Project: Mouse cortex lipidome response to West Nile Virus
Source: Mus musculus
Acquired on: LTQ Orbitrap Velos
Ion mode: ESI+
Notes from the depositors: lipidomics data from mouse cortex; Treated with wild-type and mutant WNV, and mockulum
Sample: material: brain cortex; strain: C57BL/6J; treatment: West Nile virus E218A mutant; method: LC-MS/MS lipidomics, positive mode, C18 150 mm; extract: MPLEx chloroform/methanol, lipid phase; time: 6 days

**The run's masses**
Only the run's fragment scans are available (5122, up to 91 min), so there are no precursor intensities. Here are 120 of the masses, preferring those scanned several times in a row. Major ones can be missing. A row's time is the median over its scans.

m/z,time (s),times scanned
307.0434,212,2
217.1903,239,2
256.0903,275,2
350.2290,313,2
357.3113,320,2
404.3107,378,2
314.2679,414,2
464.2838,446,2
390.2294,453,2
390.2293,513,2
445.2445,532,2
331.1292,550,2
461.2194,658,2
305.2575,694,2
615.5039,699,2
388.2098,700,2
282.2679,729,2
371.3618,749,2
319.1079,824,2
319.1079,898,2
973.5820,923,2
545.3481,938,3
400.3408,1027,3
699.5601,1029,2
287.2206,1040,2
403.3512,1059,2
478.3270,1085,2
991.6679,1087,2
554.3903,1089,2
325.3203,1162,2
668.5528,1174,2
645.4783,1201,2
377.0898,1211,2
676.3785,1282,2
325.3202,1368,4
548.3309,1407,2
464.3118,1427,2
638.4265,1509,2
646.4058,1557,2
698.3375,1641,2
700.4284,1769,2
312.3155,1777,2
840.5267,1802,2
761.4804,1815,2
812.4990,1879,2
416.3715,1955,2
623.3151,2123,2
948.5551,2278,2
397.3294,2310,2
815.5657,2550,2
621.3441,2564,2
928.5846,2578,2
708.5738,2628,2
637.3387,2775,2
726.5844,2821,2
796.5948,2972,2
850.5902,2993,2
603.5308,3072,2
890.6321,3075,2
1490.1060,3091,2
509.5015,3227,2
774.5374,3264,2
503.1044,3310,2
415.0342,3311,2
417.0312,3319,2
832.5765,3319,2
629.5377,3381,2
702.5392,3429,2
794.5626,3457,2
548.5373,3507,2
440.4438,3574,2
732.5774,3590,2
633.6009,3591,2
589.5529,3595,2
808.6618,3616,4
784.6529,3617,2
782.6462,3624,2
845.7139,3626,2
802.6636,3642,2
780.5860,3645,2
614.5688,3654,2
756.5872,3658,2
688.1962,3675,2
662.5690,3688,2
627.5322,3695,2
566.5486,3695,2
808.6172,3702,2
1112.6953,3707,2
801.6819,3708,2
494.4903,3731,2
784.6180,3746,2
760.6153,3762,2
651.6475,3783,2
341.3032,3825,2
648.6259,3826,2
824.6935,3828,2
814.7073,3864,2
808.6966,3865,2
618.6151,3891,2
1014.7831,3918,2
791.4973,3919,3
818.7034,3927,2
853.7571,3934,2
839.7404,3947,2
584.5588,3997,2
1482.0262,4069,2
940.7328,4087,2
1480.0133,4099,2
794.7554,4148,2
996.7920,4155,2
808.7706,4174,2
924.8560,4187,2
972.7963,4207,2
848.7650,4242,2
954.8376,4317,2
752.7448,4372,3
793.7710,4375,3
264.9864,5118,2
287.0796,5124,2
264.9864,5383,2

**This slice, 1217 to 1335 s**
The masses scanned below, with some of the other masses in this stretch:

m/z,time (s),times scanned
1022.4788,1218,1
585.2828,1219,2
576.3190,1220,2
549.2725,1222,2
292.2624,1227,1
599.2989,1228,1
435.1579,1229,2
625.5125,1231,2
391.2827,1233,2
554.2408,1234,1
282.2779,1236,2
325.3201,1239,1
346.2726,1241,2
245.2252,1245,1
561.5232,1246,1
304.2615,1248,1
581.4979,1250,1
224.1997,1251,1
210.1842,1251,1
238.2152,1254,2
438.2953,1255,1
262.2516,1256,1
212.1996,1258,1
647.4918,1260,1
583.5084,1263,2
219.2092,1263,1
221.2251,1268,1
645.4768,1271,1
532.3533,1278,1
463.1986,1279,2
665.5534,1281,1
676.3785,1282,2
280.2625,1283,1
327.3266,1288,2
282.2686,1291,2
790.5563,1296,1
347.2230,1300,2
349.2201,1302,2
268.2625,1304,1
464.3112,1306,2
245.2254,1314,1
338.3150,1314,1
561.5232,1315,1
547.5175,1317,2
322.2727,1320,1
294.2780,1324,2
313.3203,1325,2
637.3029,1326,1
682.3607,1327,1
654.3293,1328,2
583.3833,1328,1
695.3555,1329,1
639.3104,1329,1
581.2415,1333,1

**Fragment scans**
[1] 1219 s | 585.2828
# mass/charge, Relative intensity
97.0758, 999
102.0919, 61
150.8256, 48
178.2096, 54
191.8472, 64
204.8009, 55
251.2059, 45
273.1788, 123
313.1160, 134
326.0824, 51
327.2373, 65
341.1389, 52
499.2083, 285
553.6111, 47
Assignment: Low-mass fragments fit 102.0919 C5H12NO+, 97.0758 C5H9N2+. No formula scored well. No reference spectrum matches.

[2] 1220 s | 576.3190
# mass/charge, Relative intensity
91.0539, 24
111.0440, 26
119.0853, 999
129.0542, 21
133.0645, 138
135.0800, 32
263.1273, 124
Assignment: Low-mass fragments fit 119.0853 C9H11+. Tentative formulas, best first: C24H50NO14+ 0.34. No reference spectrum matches.

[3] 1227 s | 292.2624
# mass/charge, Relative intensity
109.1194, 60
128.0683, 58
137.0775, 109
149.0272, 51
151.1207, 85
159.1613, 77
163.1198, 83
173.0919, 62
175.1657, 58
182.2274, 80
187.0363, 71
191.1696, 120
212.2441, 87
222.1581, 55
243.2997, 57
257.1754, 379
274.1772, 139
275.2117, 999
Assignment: Ion formula probably C19H34NO+. Much of the strong signal is not assigned to this ion.

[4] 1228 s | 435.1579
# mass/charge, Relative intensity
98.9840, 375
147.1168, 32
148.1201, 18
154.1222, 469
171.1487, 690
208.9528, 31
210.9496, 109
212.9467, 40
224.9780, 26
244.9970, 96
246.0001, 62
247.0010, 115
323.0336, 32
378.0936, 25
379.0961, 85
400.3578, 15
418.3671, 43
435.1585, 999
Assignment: Neutral losses: C4H8 to 379.0961. Low-mass fragments fit 171.1487 C9H19N2O+, 154.1222 C9H16NO+. No formula scored well. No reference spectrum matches.

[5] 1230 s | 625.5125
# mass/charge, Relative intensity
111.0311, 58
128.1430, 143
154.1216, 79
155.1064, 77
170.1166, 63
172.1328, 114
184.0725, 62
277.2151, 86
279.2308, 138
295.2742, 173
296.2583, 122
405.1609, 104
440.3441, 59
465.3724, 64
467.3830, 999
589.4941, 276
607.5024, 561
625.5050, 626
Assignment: Neutral losses: H2O to 607.5024, 2 H2O to 589.4941. Low-mass fragments fit 172.1328 C9H18NO2+, 155.1064 C9H15O2+, 128.1430 C8H18N+. Tentative formulas, best first: C36H69N2O6+ 0.84. Top candidate: [M+H]+ of C36H68N2O6. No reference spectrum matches.

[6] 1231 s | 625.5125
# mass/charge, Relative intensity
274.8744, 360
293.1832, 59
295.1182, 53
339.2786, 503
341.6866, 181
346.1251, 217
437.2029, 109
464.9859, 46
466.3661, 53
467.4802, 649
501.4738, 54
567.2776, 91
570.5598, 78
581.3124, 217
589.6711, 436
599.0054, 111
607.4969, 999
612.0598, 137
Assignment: Ion formula C36H69N2O6+; adduct and structure open. This scan alone may not settle the call.

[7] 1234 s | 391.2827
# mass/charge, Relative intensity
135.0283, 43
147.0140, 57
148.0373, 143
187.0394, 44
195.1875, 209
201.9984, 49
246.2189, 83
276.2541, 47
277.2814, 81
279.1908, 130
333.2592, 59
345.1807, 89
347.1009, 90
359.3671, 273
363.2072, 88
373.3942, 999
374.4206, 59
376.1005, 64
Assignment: Ion formula probably C24H39O4+.

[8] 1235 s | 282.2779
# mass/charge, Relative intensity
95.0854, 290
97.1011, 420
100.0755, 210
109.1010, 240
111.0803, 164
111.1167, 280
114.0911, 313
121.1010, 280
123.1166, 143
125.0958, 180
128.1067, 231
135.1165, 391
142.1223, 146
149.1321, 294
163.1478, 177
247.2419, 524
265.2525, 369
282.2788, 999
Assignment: Neutral losses: NH3 to 265.2525, H2O + NH3 to 247.2419. A weak lead: FA 18:1 amide, C18H35NO, [M+H]+.

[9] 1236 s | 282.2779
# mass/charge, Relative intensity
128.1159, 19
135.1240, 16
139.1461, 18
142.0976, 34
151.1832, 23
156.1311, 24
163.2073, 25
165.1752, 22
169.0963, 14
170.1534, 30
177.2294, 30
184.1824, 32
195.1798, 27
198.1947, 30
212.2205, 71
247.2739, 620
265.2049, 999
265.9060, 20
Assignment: Ion formula probably C18H36NO+. This scan alone may not settle the call. Much of the strong signal is not assigned to this ion.

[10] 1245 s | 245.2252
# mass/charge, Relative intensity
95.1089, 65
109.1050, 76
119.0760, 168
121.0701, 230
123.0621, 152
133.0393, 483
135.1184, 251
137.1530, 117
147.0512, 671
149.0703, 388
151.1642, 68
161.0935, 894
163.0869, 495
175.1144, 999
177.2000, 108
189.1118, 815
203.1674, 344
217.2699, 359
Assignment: Ion formula C18H29+; adduct and structure open. This scan alone may not settle the call. Much of the strong signal is not assigned to this ion.

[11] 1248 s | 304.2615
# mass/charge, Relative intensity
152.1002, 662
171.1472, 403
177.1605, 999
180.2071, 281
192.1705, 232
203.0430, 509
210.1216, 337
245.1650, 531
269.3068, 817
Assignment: Ion formula probably C20H34NO+. This scan alone may not settle the call.

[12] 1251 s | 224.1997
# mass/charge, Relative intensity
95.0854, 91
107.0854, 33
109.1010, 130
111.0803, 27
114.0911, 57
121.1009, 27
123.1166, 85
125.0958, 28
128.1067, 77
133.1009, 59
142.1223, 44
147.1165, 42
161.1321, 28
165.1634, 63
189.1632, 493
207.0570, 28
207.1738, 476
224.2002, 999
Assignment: Neutral losses: NH3 to 207.1738, H2O + NH3 to 189.1632. Fragment formulas: 207.1738 C14H23O+, 189.1632 C14H21+, 128.1067 C7H14NO+, 123.1166 C9H15+, 109.1010 C8H13+, 95.0854 C7H11+. A weak lead: FA 14:2 amide, C14H25NO, [M+H]+.

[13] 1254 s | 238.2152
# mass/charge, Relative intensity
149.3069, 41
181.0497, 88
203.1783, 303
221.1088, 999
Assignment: Neutral losses: H2O + NH3 to 203.1783. Ion formula C15H28NO+; adduct and structure open. This scan alone may not settle the call. Much of the strong signal is not assigned to this ion.

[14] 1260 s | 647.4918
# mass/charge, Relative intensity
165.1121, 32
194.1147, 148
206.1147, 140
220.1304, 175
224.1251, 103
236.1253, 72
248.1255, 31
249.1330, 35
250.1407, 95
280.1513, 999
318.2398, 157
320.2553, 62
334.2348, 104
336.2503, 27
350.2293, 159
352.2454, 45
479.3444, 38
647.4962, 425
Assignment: Fragments: 350.2293 C18H33NNaO4+, 318.2398 C18H33NNaO2+, 280.1513 C13H23NNaO4+, 220.1304 C11H19NNaO2+. Ion C36H68N2NaO6+, likely [M+Na]+ of C36H68N2O6; structure open.

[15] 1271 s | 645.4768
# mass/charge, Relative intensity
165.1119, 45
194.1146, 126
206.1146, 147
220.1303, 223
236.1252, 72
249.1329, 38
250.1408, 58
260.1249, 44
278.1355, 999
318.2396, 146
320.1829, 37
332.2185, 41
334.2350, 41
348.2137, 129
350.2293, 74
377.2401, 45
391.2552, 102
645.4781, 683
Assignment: Ion C36H66N2NaO6+, likely [M+Na]+ of C36H66N2O6; structure open. This scan alone may not settle the call.

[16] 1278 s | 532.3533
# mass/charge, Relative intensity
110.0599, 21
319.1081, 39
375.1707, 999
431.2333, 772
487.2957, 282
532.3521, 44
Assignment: Neutral losses: C2H7N to 487.2957. Tentative formulas, best first: C31H51NO4P+ 0.27. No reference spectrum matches.

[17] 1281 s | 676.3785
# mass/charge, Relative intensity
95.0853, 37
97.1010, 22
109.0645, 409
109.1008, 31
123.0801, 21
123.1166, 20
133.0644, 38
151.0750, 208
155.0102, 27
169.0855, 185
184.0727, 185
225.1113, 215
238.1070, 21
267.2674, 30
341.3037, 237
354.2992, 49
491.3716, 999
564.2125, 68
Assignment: A weak lead: PS 27:3;O, C33H58NO11P, [M+H]+.

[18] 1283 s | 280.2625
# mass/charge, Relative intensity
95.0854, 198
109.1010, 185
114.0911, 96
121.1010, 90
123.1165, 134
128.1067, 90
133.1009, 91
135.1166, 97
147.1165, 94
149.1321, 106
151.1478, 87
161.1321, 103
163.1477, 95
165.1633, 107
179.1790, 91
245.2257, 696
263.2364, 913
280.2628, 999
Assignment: Neutral losses: NH3 to 263.2364, H2O + NH3 to 245.2257. Fragments: 263.2364 C18H31O+, 245.2257 C18H29+. A weak lead: FA 18:2 amide, C18H33NO, [M+H]+.

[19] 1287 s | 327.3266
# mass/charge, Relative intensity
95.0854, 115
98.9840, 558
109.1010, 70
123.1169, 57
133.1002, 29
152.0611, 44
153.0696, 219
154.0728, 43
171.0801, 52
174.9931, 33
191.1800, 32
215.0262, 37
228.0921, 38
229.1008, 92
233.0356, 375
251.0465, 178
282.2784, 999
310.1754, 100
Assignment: Low-mass fragments fit 123.1169 C9H15+, 109.1010 C8H13+, 95.0854 C7H11+. No formula scored well. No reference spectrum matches.

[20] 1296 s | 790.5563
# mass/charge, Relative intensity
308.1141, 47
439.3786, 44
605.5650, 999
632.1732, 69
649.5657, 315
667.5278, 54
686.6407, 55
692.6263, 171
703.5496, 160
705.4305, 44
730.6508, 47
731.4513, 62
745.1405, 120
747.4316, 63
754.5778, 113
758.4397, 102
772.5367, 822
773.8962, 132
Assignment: Fragments: 667.5278 C36H76O8P+, 649.5657 C41H78O3P+, 439.3786 C27H51O4+. Ion formula probably C42H81NO10P+.

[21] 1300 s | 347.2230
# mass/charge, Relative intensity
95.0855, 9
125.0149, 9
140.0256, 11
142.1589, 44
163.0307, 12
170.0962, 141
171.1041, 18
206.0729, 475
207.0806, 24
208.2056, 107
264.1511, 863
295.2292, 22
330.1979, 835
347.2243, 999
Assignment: Neutral losses: NH3 to 330.1979. Ion formula probably C21H32ClN2+.

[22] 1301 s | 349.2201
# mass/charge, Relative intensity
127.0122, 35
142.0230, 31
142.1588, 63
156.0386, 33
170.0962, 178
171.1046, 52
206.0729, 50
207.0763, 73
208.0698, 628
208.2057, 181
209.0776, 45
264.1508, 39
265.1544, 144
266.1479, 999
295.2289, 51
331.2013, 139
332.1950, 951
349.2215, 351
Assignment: Neutral losses: NH3 to 332.1950. Low-mass fragments fit 142.1588 C9H20N+. Tentative formulas, best first: C16H30N4NaO3+ 0.09. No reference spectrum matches.

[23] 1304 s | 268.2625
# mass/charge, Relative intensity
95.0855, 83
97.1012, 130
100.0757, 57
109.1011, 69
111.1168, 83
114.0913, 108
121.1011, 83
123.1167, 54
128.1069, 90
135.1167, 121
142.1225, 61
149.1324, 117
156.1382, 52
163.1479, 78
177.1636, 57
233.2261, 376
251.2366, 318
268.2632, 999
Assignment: Neutral losses: NH3 to 251.2366, H2O + NH3 to 233.2261. Assigned ions: 251.2366 C17H31O+, 233.2261 C17H29+. Probably FA 17:1 amide, C17H33NO, as [M+H]+.

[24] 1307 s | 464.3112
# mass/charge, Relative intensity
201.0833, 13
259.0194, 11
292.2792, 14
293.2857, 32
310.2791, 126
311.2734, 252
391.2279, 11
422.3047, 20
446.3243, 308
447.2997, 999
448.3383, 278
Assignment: Ion formula C23H47NO6P+; adduct and structure open. This scan alone may not settle the call. Much of the strong signal is not assigned to this ion.

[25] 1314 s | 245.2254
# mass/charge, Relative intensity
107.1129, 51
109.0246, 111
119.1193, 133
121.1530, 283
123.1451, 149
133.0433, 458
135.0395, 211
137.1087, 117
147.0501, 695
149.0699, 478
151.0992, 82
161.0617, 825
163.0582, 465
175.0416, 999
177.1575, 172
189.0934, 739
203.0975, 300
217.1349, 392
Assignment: Ion formula C18H29+; adduct and structure open. This scan alone may not settle the call. Much of the strong signal is not assigned to this ion.

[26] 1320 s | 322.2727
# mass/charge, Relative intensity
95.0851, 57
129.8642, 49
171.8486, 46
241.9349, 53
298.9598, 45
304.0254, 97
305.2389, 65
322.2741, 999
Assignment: Ion formula probably C20H36NO2+.

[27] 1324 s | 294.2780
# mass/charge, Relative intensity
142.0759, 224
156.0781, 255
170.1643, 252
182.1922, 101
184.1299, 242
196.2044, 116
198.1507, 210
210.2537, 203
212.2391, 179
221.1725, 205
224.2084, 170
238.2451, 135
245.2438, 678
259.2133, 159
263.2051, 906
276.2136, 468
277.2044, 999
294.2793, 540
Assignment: Ion formula C19H36NO+; adduct and structure open. This scan alone may not settle the call. Much of the strong signal is not assigned to this ion.

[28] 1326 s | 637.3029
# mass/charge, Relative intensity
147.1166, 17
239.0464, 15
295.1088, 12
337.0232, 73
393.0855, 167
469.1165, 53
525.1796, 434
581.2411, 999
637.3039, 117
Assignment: Neutral losses: C4H8 to 581.2411. Tentative formulas, best first: C29H49O15+ 0.74. Top candidate: [M+H]+ of C29H48O15. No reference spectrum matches.

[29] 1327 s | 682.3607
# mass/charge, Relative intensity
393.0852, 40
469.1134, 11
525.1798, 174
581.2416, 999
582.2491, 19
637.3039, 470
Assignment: Neutral losses: C2H7N to 637.3039. Tentative formulas, best first: C31H56NO15+ 0.60. Under C31H56NO15+: fragments: 637.3039 C29H49O15+, 581.2416 C25H41O15+, 525.1798 C21H33O15+, 393.0852 C11H21O15+. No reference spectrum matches.

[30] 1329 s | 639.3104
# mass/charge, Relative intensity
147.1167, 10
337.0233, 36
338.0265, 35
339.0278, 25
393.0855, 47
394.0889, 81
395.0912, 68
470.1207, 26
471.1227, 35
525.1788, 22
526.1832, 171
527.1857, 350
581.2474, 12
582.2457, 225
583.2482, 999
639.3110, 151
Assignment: Neutral losses: C4H8 to 583.2482. Tentative formulas, best first: C31H47N2O12+ 0.08. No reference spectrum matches.

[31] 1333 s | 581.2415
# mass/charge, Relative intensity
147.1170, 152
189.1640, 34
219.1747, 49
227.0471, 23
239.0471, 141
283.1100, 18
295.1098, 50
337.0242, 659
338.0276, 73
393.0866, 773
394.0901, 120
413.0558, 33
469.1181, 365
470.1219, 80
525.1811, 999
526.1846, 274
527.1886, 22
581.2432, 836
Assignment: Neutral losses: C4H8 to 525.1811. Low-mass fragments fit 147.1170 C11H15+. No formula scored well. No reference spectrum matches.

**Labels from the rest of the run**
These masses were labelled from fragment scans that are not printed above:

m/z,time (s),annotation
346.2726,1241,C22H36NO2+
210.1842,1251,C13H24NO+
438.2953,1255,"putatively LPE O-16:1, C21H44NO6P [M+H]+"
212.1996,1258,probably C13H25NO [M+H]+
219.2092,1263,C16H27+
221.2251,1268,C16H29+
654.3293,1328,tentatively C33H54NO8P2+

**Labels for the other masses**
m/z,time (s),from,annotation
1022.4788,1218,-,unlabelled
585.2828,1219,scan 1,unlabelled
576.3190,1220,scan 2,unlabelled
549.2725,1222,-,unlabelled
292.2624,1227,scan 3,tentatively C19H34NO+ (the spectrum may be mixed)
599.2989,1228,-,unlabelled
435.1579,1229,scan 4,unlabelled
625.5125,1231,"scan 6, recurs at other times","probably C36H69N2O6+ (perhaps background, or a peak's tail)"
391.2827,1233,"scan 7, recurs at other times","tentatively C24H39O4+ (perhaps background, or a peak's tail)"
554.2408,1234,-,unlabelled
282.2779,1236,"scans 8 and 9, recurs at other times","tentatively FA 18:1 amide, C18H35NO [M+H]+, usually a lab contaminant (perhaps background, or a peak's tail)"
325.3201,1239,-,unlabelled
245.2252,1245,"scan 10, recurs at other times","probably C18H29+ (the spectrum may be mixed) (perhaps background, or a peak's tail)"
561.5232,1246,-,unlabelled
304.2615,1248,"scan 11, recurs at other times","tentatively C20H34NO+ (perhaps background, or a peak's tail)"
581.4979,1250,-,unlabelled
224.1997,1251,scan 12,"tentatively FA 14:2 amide, C14H25NO [M+H]+"
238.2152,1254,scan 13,probably C15H28NO+ (the spectrum may be mixed)
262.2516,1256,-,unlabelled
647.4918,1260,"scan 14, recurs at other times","probably C36H68N2O6 [M+Na]+ (perhaps background, or a peak's tail)"
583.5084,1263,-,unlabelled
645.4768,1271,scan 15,probably C36H66N2O6 [M+Na]+
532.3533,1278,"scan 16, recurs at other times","unlabelled (perhaps background, or a peak's tail)"
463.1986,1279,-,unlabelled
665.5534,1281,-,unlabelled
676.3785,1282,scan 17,"tentatively PS 27:3;O, C33H58NO11P [M+H]+"
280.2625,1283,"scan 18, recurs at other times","tentatively FA 18:2 amide, C18H33NO [M+H]+ (perhaps background, or a peak's tail)"
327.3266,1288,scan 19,unlabelled
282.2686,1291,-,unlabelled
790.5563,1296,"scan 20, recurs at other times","tentatively C42H81NO10P+ (perhaps background, or a peak's tail)"
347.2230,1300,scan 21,tentatively C21H32ClN2+
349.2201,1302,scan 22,unlabelled
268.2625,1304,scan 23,"likely FA 17:1 amide, C17H33NO [M+H]+, usually a lab contaminant"
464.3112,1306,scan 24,probably C23H47NO6P+ (the spectrum may be mixed)
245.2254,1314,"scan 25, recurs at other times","probably C18H29+ (the spectrum may be mixed) (perhaps background, or a peak's tail)"
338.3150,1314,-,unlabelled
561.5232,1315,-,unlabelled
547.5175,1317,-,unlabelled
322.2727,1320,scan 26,tentatively C20H36NO2+
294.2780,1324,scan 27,probably C19H36NO+ (the spectrum may be mixed)
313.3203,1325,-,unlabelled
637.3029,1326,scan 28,unlabelled
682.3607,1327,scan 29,unlabelled
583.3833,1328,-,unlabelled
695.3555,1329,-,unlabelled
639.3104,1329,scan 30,unlabelled
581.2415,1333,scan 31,unlabelled